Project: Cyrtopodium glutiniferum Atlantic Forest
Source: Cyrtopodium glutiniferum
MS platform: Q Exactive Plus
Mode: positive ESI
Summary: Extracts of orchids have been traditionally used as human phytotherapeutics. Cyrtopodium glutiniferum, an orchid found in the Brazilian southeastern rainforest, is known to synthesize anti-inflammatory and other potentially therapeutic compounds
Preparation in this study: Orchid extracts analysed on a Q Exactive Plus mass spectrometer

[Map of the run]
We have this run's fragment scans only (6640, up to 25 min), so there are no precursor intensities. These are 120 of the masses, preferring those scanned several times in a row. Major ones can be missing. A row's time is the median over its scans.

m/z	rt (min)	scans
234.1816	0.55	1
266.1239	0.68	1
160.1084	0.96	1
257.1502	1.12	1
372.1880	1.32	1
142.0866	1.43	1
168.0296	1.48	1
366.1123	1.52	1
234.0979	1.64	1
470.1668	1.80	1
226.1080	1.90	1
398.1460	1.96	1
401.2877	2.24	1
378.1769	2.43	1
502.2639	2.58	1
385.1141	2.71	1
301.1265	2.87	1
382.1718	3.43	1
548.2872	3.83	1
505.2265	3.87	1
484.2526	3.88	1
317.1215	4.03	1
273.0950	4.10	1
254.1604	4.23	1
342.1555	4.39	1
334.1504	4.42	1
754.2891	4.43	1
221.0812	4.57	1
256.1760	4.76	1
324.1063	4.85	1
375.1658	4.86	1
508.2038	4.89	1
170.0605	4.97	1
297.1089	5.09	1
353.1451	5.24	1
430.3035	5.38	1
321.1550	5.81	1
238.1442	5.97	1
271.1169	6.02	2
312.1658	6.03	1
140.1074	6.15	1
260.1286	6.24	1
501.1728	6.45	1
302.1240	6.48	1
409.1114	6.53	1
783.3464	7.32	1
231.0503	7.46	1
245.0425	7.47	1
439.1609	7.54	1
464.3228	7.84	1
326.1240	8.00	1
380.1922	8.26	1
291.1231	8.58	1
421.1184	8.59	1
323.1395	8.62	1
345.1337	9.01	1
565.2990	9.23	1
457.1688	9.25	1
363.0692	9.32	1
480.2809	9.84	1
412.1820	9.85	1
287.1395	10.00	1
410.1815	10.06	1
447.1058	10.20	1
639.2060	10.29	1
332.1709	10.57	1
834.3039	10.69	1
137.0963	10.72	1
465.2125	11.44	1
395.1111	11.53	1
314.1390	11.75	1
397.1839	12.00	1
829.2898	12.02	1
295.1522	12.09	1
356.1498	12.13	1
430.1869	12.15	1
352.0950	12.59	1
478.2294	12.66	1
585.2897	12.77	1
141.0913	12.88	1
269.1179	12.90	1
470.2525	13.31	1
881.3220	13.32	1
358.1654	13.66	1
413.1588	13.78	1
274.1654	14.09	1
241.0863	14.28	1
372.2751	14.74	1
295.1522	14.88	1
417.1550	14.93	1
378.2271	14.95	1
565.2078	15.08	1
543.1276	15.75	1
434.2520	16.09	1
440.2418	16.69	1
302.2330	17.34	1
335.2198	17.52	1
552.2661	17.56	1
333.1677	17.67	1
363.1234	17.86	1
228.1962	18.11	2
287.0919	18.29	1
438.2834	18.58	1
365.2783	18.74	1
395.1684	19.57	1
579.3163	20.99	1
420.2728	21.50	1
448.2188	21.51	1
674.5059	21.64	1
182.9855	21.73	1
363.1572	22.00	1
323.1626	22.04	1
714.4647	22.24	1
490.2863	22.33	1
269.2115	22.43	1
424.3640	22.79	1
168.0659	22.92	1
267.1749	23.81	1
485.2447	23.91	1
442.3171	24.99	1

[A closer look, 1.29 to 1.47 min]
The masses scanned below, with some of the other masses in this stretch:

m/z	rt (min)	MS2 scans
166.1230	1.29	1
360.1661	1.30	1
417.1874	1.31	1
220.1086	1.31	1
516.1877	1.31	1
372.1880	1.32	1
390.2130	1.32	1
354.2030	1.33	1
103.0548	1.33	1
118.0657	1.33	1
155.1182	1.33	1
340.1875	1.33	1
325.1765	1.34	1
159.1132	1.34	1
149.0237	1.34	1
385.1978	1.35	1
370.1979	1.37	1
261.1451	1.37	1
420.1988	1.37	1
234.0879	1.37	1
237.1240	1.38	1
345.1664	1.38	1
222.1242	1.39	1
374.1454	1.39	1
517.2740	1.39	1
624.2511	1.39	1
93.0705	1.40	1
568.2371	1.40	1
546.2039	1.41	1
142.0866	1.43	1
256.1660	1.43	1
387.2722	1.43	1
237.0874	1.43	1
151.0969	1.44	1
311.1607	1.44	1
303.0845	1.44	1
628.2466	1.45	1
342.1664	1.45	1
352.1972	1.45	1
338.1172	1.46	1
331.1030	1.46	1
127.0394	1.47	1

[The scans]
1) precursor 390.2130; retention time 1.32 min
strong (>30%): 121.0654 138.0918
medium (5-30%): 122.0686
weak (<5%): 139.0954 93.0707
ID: Ion C17H29N5NaO4+, likely [M+Na]+ of C17H29N5O4; structure open. Another ion of the same compound would help confirm this. (p = 0.70).
Peaks:
  121.0654 C8H9O+
  138.0918 C8H12NO+

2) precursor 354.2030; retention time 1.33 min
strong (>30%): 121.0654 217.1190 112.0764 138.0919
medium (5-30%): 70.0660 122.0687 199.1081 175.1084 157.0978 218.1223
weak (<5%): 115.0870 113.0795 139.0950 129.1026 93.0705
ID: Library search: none. Formula candidates: C17H28N3O5+, score 0.85. Top candidate: [M+H]+ of C17H27N3O5. Assuming C17H28N3O5+: assigned product ions: 217.1190 C9H17N2O4+, 199.1081 C9H15N2O3+, 175.1084 C7H15N2O3+, 157.0978 C7H13N2O2+, 138.0919 C8H12NO+, 121.0654 C8H9O+, 115.0870 C5H11N2O+, 112.0764 C6H10NO+, 70.0660 C4H8N+.

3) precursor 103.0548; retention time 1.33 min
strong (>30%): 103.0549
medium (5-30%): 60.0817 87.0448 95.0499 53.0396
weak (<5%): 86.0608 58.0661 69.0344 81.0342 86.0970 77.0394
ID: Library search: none. No formula scored well.

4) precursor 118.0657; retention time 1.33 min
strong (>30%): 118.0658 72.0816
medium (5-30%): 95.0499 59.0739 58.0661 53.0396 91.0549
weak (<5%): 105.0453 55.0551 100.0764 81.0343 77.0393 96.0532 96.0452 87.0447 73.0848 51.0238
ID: The ion is C8H8N+.

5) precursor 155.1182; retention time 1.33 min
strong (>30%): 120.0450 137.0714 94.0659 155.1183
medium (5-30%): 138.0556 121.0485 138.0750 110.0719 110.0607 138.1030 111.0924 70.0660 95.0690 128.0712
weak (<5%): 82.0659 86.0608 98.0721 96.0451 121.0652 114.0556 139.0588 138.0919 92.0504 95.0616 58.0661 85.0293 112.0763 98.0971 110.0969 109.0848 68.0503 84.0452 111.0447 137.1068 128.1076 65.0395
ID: Ion formula probably C8H15N2O+. Much of the strong signal is not assigned to this ion.

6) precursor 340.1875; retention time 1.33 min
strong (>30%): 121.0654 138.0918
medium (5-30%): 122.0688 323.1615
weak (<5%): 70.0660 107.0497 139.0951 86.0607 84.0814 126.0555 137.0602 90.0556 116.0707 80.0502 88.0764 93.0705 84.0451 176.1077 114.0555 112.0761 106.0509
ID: The ion is C16H26N3O5+. (p = 0.99).
Peaks:
  70.0660 C4H8N+
  107.0497 C7H7O+
  121.0654 C8H9O+
  138.0918 C8H12NO+
  323.1615 C16H23N2O5+ (loss of NH3)

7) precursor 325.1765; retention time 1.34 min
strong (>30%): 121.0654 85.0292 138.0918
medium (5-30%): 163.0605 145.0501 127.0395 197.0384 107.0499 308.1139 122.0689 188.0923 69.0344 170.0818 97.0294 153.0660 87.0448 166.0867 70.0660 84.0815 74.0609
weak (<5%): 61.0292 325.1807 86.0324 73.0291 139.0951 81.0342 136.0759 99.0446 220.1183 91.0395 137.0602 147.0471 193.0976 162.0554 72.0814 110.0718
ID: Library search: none. Formula candidates: C16H25N2O5+, score 0.50. Fragments with one fitting formula: 170.0818 C8H12NO3+, 145.0501 C6H9O4+, 138.0918 C8H12NO+, 127.0395 C6H7O3+, 121.0654 C8H9O+, 107.0499 C7H7O+, 97.0294 C5H5O2+, 87.0448 C4H7O2+, 85.0292 C4H5O2+, 84.0815 C5H10N+, 74.0609 C3H8NO+.

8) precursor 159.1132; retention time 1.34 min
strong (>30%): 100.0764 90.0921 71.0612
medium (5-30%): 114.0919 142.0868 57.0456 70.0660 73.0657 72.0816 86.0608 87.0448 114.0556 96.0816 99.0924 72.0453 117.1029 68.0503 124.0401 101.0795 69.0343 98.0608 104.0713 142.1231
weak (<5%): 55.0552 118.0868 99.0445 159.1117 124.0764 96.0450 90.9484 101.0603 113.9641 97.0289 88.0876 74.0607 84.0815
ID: Ion C7H15N2O2+, likely [M+H]+ of C7H14N2O2; structure open. (p = 0.83).
Peaks:
  55.0552 C4H7+ (loss of C3H8N2O2)
  57.0456 C2H5N2+ (loss of C5H10O2)
  68.0503 C4H6N+ (loss of C3H9NO2)
  69.0343 C4H5O+ (loss of C3H10N2O)
  70.0660 C4H8N+ (loss of C3H7NO2)
  71.0612 C3H7N2+ (loss of C4H8O2)
  72.0453 C3H6NO+ (loss of C4H9NO)
  72.0816 C4H10N+ (loss of C3H5NO2)
  73.0657 C4H9O+ (loss of C3H6N2O)
  86.0608 C4H8NO+ (loss of C3H7NO)
  87.0448 C4H7O2+ (loss of C3H8N2)
  90.0921 C4H12NO+ (loss of C3H3NO)
  96.0450 C5H6NO+
  96.0816 C6H10N+ (loss of CH5NO2)
  98.0608 C5H8NO+ (loss of C2H7NO)
  99.0445 C5H7O2+ (loss of C2H8N2)
  99.0924 C5H11N2+ (loss of C2H4O2)
  100.0764 C5H10NO+ (loss of C2H5NO)
  104.0713 C4H10NO2+ (loss of C3H5N)
  114.0556 C5H8NO2+ (loss of C2H7N)
  114.0919 C6H12NO+ (loss of CH3NO)
  117.1029 C5H13N2O+ (loss of C2H2O)
  118.0868 C5H12NO2+ (loss of C2H3N)
  124.0764 C7H10NO+ (loss of H2O + NH3)
  142.0868 C7H12NO2+ (loss of NH3)

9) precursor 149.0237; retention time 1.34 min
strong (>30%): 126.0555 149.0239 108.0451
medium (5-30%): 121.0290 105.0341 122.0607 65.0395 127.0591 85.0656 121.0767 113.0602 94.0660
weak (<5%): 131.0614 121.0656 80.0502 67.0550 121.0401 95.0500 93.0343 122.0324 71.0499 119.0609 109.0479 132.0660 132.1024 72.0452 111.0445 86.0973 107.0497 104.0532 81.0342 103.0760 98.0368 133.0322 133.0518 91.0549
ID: Ion formula probably C8H5O3+. May be an in-source fragment.

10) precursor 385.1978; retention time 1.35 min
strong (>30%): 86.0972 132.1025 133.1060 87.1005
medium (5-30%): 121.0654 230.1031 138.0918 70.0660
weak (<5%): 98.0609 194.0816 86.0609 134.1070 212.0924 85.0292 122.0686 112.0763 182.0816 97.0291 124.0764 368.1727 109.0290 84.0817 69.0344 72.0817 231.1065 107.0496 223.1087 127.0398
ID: Ion formula probably C18H29N2O7+. (p = 0.65).
Peaks:
  70.0660 C4H8N+
  86.0972 C5H12N+
  121.0654 C8H9O+
  132.1025 C6H14NO2+
  138.0918 C8H12NO+
  230.1031 C10H16NO5+ (loss of C8H13NO2)

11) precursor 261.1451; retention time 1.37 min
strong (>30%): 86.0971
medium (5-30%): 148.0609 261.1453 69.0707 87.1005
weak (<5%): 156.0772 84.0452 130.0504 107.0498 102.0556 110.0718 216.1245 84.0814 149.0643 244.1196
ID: Level 2: Leu-Glu | C11H20N2O5 | [M+H]+ | CC(C)CC(N)C(=O)NC(CCC(=O)O)C(=O)O The isomer Isoleucylglutamate (CCC(C)C(N)C(=O)NC(CCC(=O)O)C(=O)O) fits about as well. Compound class: Organic acids and derivatives / Carboxylic acids and derivatives.
Peaks:
  69.0707 C5H9+ (loss of C6H12N2O5)
  84.0452 C4H6NO+ (loss of C7H15NO4)
  84.0814 C5H10N+ (loss of C6H11NO5)
  86.0971 C5H12N+ (loss of C6H9NO5)
  102.0556 C4H8NO2+ (loss of C7H13NO3)
  107.0498 C7H7O+
  130.0504 C5H8NO3+ (loss of C6H13NO2)
  148.0609 C5H10NO4+ (loss of C6H11NO)
  261.1453 C11H21N2O5+ precursor

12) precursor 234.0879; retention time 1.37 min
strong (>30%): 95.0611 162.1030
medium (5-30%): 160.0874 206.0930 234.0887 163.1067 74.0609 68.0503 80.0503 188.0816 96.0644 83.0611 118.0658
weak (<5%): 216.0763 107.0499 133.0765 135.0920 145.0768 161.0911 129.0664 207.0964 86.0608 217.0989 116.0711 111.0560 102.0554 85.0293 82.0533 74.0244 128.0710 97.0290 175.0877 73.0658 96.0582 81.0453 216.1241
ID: Ion C11H12N3O3+, likely [M+H]+ of C11H11N3O3; structure open. (p = 0.91).
Peaks:
  68.0503 C4H6N+ (loss of C7H6N2O3)
  74.0609 C3H8NO+ (loss of C8H4N2O2)
  80.0503 C5H6N+ (loss of C6H6N2O3)
  83.0611 C4H7N2+ (loss of C7H5NO3)
  95.0611 C5H7N2+ (loss of C6H5NO3)
  107.0499 C7H7O+ (loss of C4H5N3O2)
  118.0658 C8H8N+ (loss of C3H4N2O3)
  160.0874 C9H10N3+ (loss of C2H2O3)
  162.1030 C9H12N3+ (loss of C2O3)
  206.0930 C10H12N3O2+ (loss of CO)
  234.0887 C11H12N3O3+ precursor
Structure candidates for C11H11N3O3 [M+H]+, most likely first:
  O=Cc1cccn1C(Cc1cnc[nH]1)C(=O)O (in silico), p=0.13
  not listed, p=0.87

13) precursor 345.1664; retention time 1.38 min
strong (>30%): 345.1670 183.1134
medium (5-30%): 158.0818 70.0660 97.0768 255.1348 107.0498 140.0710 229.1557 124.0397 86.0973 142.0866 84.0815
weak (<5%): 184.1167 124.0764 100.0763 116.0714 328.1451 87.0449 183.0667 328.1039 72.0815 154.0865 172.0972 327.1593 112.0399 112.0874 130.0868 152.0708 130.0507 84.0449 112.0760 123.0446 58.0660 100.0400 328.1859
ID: Ion formula probably C15H25N2O7+. (p = 0.79).
Peaks:
  70.0660 C4H8N+
  72.0815 C4H10N+
  84.0449 C4H6NO+
  84.0815 C5H10N+
  86.0973 C5H12N+
  87.0449 C4H7O2+
  97.0768 C5H9N2+
  100.0763 C5H10NO+
  107.0498 C7H7O+
  112.0399 C5H6NO2+
  112.0760 C6H10NO+
  116.0714 C5H10NO2+
  124.0397 C6H6NO2+
  124.0764 C7H10NO+
  130.0507 C5H8NO3+
  130.0868 C6H12NO2+
  140.0710 C7H10NO2+
  142.0866 C7H12NO2+
  152.0708 C8H10NO2+ (loss of C7H15NO5)
  154.0865 C8H12NO2+ (loss of C7H13NO5)
  158.0818 C7H12NO3+ (loss of C8H13NO4)
  172.0972 C8H14NO3+ (loss of C7H11NO4)
  183.0667 C9H11O4+ (loss of C6H14N2O3)
  183.1134 C9H15N2O2+ (loss of C6H10O5)
  229.1557 C11H21N2O3+ (loss of C4H4O4)
  255.1348 C12H19N2O4+ (loss of C3H6O3)
  345.1670 C15H25N2O7+ precursor

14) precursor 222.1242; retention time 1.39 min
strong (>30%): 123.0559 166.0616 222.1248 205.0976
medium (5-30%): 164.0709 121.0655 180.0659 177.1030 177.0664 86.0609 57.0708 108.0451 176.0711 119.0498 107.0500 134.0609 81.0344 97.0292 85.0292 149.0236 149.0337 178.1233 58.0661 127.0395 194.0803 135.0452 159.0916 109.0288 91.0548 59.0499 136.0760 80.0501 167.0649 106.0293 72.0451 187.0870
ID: Ion formula probably C11H16N3O2+. (p = 0.87).
Peaks:
  57.0708 C4H9+ (loss of C7H7N3O2)
  58.0661 C3H8N+ (loss of C8H8N2O2)
  59.0499 C3H7O+ (loss of C8H9N3O)
  72.0451 C3H6NO+ (loss of C8H10N2O)
  80.0501 C5H6N+ (loss of C6H10N2O2)
  81.0344 C5H5O+ (loss of C6H11N3O)
  85.0292 C4H5O2+ (loss of C7H11N3)
  86.0609 C4H8NO+ (loss of C7H8N2O)
  91.0548 C7H7+ (loss of C4H9N3O2)
  97.0292 C5H5O2+ (loss of C6H11N3)
  106.0293 C6H4NO+ (loss of C5H12N2O)
  107.0500 C7H7O+ (loss of C4H9N3O)
  108.0451 C6H6NO+ (loss of C5H10N2O)
  109.0288 C6H5O2+ (loss of C5H11N3)
  119.0498 C8H7O+ (loss of C3H9N3O)
  121.0655 C8H9O+ (loss of C3H7N3O)
  123.0559 C6H7N2O+ (loss of C5H9NO)
  134.0609 C8H8NO+ (loss of C3H8N2O)
  135.0452 C8H7O2+ (loss of C3H9N3)
  136.0760 C8H10NO+ (loss of C3H6N2O)
  159.0916 C10H11N2+ (loss of CH5NO2)
  164.0709 C9H10NO2+ (loss of C2H6N2)
  166.0616 C7H8N3O2+ (loss of C4H8)
  176.0711 C10H10NO2+ (loss of CH6N2)
  177.0664 C9H9N2O2+ (loss of C2H7N)
  177.1030 C10H13N2O+ (loss of CH3NO)
  187.0870 C11H11N2O+ (loss of H2O + NH3)
  205.0976 C11H13N2O2+ (loss of NH3)
  222.1248 C11H16N3O2+ precursor

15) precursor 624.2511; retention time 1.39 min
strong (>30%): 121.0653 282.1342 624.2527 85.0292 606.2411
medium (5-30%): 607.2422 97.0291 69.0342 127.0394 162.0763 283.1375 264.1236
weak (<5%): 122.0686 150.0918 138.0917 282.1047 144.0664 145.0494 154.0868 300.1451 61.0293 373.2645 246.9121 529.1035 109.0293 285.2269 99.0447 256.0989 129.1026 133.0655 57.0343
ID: The ion is C26H42NO16+. (p = 1.00). Class: Organooxygen compounds.
Peaks:
  69.0342 C4H5O+
  85.0292 C4H5O2+
  97.0291 C5H5O2+
  121.0653 C8H9O+
  127.0394 C6H7O3+
  150.0918 C9H12NO+
  162.0763 C6H12NO4+
  264.1236 C14H18NO4+
  282.1342 C14H20NO5+
  606.2411 C26H40NO15+ (loss of H2O)
  624.2527 C26H42NO16+ precursor

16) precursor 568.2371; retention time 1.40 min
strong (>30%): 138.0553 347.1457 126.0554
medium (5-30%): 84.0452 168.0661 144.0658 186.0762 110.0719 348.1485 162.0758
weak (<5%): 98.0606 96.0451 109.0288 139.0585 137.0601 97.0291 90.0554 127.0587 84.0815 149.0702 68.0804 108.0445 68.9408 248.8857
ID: Ion C22H38N3O14+, likely [M+H]+ of C22H37N3O14; structure open. (p = 0.96). Class: Organooxygen compounds.
Peaks:
  84.0452 C4H6NO+
  96.0451 C5H6NO+
  98.0606 C5H8NO+
  109.0288 C6H5O2+
  110.0719 C5H8N3+
  126.0554 C6H8NO2+
  137.0601 C8H9O2+
  138.0553 C7H8NO2+
  144.0658 C6H10NO3+
  168.0661 C8H10NO3+
  186.0762 C8H12NO4+
  347.1457 C14H23N2O8+
Structure candidates for C22H37N3O14 [M+H]+, most likely first:
  (NAG)(NAM)-A, CC(=O)NC1C(OC2C(CO)OC(O)C(NC(C)=O)C2OC(C)C(=O)NC(C)C(=O)O)OC(CO)C(O)C1O, p=0.11
  CC(=O)NC1C(O)OC(CO)C(OC2OC(CO)C(O)C(OC(C)C(=O)NC(C)C(=O)O)C2NC(C)=O)C1O (in silico), p=0.05
  not listed, p=0.84

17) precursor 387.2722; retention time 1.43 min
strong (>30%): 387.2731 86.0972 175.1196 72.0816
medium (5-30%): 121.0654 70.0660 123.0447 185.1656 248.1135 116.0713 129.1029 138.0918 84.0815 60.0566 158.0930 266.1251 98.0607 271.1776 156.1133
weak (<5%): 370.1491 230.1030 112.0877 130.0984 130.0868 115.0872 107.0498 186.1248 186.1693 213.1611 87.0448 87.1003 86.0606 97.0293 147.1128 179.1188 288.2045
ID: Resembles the [M+H]+ spectrum of leucylisoleucylarginine (CCC(C)C(NC(=O)C(N)CC(C)C)C(=O)NC(CCCN=C(N)N)C(=O)O, m/z 401.2871); the precursor differs by -CH2. That gives C17H34N6O4 ([M+H]+). The scaffold is a hypothesis.
Peaks:
  70.0660 C4H8N+
  72.0816 C4H10N+
  84.0815 C5H10N+
  86.0972 C5H12N+
  112.0877 C5H10N3+
  115.0872 C5H11N2O+
  116.0713 C5H10NO2+
  129.1029 C6H13N2O+
  130.0868 C6H12NO2+
  130.0984 C5H12N3O+
  147.1128 C6H15N2O2+
  156.1133 C7H14N3O+
  158.0930 C6H12N3O2+
  175.1196 C6H15N4O2+
  185.1656 C10H21N2O+
  213.1611 C11H21N2O2+ (loss of C6H14N4O2)
  271.1776 C12H23N4O3+ (loss of C5H12N2O)
  288.2045 C12H26N5O3+ (loss of C5H9NO)
  387.2731 C17H35N6O4+ precursor

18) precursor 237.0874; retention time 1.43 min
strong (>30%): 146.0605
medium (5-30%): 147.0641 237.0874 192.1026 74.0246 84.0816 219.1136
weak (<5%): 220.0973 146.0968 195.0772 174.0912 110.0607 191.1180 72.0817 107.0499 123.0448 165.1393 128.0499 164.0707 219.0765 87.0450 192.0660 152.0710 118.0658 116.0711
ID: The ion is C11H13N2O4+. (p = 0.99).
Peaks:
  74.0246 C2H4NO2+ (loss of C9H9NO2)
  84.0816 C5H10N+ (loss of C6H3NO4)
  146.0605 C9H8NO+ (loss of C2H5NO3)
  237.0874 C11H13N2O4+ precursor
Structure candidates for C11H12N2O4 [M+H]+, most likely first:
  3-(3-hydroxy-2-oxo-2,3-dihydro-1H-indol-3-yl)-alanine, NC(CC1(O)C(=O)Nc2ccccc21)C(=O)O, p=0.34
  O=C(O)C(Cc1c[nH]c2ccc(O)cc12)NO, p=0.06
  Formylkynurenine, NC(CC(=O)c1ccccc1NC=O)C(=O)O, p=0.04
  not listed, p=0.56

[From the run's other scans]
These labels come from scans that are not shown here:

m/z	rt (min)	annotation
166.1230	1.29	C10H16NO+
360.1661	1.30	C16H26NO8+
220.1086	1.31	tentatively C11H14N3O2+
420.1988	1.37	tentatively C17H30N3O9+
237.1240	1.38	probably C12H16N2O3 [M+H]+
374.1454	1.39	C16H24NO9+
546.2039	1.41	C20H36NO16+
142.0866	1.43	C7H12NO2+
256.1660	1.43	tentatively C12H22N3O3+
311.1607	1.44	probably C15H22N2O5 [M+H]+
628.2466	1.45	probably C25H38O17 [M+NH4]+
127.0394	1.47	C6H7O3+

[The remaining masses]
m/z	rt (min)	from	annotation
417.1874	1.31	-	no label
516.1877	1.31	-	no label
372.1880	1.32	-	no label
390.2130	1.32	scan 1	probably C17H29N5O4 [M+Na]+
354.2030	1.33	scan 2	no label
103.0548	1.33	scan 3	no label
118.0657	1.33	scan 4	probably C8H8N+
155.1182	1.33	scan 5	tentatively C8H15N2O+ (the spectrum may be mixed)
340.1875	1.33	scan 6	C16H26N3O5+
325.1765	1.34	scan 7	no label
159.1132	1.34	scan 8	probably C7H14N2O2 [M+H]+
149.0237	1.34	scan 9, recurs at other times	tentatively C8H5O3+ (perhaps background, or a peak's tail)
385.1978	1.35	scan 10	tentatively C18H29N2O7+
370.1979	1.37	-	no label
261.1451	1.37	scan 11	putatively Leu-Glu or an isomer, C11H20N2O5 [M+H]+
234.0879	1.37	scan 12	probably C11H11N3O3 [M+H]+
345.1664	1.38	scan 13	tentatively C15H25N2O7+
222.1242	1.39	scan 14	tentatively C11H16N3O2+
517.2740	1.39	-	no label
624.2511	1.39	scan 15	C26H42NO16+
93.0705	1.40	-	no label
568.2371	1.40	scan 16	probably C22H37N3O14 [M+H]+
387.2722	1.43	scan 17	probably C17H34N6O4 [M+H]+
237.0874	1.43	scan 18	C11H13N2O4+
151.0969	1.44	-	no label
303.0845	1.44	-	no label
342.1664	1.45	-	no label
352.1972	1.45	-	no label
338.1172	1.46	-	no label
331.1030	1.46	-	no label